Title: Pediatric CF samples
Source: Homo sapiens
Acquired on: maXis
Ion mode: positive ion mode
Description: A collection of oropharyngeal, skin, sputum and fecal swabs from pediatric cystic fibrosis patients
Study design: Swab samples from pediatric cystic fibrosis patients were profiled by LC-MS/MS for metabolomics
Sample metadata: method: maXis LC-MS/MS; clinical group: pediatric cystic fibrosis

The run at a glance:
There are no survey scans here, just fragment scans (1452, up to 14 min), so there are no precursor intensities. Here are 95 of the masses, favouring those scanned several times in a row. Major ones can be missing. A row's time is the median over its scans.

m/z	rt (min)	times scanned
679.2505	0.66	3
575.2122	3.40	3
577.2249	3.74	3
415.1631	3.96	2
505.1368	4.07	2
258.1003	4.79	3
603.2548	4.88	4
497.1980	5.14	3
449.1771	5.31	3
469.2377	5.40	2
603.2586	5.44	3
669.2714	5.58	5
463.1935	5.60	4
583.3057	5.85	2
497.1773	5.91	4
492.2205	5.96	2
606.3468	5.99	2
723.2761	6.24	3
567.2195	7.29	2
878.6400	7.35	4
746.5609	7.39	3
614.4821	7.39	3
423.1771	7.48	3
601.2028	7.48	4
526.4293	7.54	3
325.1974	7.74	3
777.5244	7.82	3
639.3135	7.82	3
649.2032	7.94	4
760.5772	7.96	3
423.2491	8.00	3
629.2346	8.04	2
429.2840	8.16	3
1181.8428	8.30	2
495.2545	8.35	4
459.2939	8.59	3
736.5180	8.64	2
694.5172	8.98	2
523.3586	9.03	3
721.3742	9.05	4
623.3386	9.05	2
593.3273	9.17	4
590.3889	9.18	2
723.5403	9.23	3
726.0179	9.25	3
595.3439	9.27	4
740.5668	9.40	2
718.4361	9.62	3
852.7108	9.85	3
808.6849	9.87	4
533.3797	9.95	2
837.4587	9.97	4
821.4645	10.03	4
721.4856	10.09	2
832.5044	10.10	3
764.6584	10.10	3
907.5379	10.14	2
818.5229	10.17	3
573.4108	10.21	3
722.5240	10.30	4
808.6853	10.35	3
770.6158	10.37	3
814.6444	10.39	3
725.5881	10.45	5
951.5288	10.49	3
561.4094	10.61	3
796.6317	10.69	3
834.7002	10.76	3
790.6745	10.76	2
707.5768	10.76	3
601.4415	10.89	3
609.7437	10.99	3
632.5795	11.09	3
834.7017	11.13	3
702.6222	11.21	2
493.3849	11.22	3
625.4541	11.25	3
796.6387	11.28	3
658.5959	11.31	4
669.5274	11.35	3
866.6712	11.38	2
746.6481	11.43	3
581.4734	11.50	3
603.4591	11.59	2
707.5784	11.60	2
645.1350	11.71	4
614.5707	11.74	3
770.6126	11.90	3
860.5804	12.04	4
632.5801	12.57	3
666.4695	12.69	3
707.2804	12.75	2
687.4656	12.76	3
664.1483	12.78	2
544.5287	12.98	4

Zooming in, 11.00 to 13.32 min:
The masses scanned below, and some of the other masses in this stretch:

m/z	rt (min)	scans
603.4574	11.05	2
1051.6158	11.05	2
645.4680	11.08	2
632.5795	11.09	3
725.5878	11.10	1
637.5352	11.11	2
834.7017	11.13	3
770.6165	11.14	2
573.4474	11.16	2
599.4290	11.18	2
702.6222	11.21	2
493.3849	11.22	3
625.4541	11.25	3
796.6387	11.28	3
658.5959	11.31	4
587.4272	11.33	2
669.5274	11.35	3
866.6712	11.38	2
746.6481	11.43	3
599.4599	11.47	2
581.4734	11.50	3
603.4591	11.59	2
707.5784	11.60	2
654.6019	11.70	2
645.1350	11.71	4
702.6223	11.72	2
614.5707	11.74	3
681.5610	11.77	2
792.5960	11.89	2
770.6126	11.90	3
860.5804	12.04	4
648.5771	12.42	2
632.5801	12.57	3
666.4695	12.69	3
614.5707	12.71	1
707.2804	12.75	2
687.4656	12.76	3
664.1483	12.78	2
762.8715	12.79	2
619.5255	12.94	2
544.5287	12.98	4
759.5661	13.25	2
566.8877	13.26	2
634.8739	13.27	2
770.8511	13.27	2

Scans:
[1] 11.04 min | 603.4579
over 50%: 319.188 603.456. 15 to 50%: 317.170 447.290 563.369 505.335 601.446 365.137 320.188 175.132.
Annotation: Ion formula probably C35H64NaO6+.

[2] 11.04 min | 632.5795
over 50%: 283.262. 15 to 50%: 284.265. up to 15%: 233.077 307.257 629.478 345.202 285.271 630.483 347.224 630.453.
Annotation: Ion C37H78NO6+, likely [M+NH4]+ of C37H74O6; structure open. Likely class: Fatty Acyls. This scan alone may not settle the call.
Possible structures for C37H74O6 [M+NH4]+ (probability):
  CCCCCCCCCCCCCCCC(=O)OCCOCCOCCOCCOCCCCCCCCCCCCC, p=45%
  not listed, p=55%
Peak formulas, by exact mass:
  283.262: C18H35O2+

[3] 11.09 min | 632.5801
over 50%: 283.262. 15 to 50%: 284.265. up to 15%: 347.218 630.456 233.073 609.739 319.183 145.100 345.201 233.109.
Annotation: Ion C37H78NO6+, likely [M+NH4]+ of C37H74O6; structure open. Likely class: Fatty Acyls. This scan alone may not settle the call.
Possible structures for C37H74O6 [M+NH4]+ (probability):
  CCCCCCCCCCCCCCCC(=O)OCCOCCOCCOCCOCCCCCCCCCCCCC, p=45%
  not listed, p=55%
Peak formulas, by exact mass:
  283.262: C18H35O2+

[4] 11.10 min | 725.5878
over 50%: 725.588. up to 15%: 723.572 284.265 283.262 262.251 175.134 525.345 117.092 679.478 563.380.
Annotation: Ion formula probably C41H82NaO8+. Another ion of the same compound would help confirm this.

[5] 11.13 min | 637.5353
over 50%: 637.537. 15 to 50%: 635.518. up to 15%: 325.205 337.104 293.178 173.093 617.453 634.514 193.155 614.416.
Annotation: Elutes with scan 2, and together they fit one molecule, C37H74O6, as [M+NH4]+ there and [M+Na]+ here. From this scan alone: Ion formula probably C39H73O6+. This scan alone may not settle the call.

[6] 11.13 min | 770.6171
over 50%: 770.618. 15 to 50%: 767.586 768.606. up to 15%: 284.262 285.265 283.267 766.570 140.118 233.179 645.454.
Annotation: Low-mass fragments fit 140.118 C7H14N3+.

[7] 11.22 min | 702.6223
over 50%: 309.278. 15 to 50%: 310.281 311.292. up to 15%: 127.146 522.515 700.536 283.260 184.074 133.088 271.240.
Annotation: Ion formula probably C41H84NO7+.
Peak formulas, by exact mass:
  309.278: C20H37O2+

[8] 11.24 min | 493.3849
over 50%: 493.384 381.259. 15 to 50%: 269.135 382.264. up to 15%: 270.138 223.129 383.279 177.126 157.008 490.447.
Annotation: Ion C28H54NaO5+, likely [M+Na]+ of C28H54O5; structure open.
Possible structures for C28H54O5 [M+Na]+ (probability):
  2-ethylhexyl 6-[6-(2-ethylhexoxy)-6-oxohexoxy]hexanoate, CCCCC(CC)COC(=O)CCCCCOCCCCCC(=O)OCC(CC)CCCC, p=21%
  CCCCC(CC)COC(=O)CC(OCC(CC)CCCC)C(=O)OCC(CC)CCCC (in silico), p=3%
  not listed, p=76%
Peak formulas, by exact mass:
  493.384: C28H54NaO5+ (precursor)
  381.259: C20H38NaO5+
  269.135: C12H22NaO5+
  223.129: C11H20NaO3+

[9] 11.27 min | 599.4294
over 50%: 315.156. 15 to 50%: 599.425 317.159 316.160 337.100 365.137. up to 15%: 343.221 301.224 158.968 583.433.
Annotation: Unknown.

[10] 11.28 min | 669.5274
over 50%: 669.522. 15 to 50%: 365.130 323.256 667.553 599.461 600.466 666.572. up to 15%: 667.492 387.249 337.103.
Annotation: No annotation.

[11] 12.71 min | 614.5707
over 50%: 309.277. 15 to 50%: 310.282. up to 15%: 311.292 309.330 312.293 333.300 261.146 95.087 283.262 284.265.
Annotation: Ion C37H76NO5+, likely [M+NH4]+ of C37H72O5; structure open.
Peak formulas, by exact mass:
  311.292: C20H39O2+
  309.277: C20H37O2+

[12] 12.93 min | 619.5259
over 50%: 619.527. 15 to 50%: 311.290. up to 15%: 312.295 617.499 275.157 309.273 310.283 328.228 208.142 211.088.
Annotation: Ion formula probably C39H71O5+. This scan alone may not settle the call.

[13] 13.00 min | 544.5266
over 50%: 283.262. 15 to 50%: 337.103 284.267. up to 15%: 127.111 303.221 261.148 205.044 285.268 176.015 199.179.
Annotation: Ion C33H70NO4+, likely [M+NH4]+ of C33H66O4; structure open.
Peak formulas, by exact mass:
  283.262: C18H35O2+
  127.111: C8H15O+

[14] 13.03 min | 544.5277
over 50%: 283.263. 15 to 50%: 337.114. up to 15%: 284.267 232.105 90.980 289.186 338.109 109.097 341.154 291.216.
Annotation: Ion formula probably C33H70NO4+.
Possible structures for C33H66O4 [M+NH4]+ (probability):
  2-(2-tridecoxyethoxy)ethyl hexadecanoate, CCCCCCCCCCCCCCCC(=O)OCCOCCOCCCCCCCCCCCCC, p=11%
  not listed, p=89%
Peak formulas, by exact mass:
  283.263: C18H35O2+

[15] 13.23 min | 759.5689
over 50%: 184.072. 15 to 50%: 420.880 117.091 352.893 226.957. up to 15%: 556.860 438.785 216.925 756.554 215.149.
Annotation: Low-mass fragments fit 117.091 C6H13O2+.

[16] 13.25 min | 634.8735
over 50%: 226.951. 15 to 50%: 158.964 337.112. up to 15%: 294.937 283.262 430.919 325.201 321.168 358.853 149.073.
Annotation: Reads as salt cluster ion.

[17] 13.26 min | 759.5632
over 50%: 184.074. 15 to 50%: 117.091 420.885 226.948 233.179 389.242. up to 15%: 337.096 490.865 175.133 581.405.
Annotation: Ion formula probably C41H80N2O8P+.

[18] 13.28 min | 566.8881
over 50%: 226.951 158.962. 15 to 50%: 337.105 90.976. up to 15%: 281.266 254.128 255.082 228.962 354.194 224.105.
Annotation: Reads as salt cluster ion.

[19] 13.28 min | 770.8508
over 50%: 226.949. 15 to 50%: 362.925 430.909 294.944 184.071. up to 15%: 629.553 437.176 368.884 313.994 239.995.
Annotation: Reads as salt cluster ion. This scan alone may not settle the call.

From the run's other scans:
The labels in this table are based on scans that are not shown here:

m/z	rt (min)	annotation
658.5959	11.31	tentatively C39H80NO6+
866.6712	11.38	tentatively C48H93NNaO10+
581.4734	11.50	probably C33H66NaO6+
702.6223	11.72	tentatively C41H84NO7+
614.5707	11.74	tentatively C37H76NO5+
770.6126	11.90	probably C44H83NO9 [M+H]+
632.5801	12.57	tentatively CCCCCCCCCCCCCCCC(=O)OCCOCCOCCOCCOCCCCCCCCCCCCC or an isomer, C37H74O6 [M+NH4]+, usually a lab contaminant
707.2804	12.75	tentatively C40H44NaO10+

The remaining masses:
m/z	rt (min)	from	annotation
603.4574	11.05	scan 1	tentatively C35H64NaO6+
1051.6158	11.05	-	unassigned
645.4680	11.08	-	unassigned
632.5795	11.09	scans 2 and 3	probably C37H74O6 [M+NH4]+, in a PEG-type series, so probably a contaminant
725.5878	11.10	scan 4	tentatively C41H82NaO8+
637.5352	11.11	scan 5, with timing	tentatively C39H73O6+, though it may just be [M+Na]+ of the molecule that gives 632.5795 (C37H74O6)
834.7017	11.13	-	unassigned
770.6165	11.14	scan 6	unassigned
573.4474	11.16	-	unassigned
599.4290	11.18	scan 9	unassigned
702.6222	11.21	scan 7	tentatively C41H84NO7+
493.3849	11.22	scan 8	probably C28H54O5 [M+Na]+
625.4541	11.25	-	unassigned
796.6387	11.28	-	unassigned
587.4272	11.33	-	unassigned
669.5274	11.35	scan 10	unassigned
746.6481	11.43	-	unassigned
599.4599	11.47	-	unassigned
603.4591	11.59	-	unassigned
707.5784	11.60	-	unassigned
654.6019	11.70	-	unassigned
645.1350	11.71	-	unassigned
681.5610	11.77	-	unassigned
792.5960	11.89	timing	probably [M+Na]+ of the molecule that gives 770.6126 (C44H83NO9)
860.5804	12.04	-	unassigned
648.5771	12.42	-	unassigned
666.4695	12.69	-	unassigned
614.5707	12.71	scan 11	probably C37H72O5 [M+NH4]+
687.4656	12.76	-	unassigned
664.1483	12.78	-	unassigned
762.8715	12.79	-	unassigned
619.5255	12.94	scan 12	tentatively C39H71O5+
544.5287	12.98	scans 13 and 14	probably C33H66O4 [M+NH4]+
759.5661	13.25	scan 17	tentatively C41H80N2O8P+
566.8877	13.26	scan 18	probably a salt cluster ion
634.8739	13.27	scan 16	probably a salt cluster ion
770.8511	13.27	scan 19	probably a salt cluster ion

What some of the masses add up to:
- At 11.90 min, 2 masses probably come from one molecule, C44H83NO9: 770.6126 [M+H]+ and 792.5960 [M+Na]+.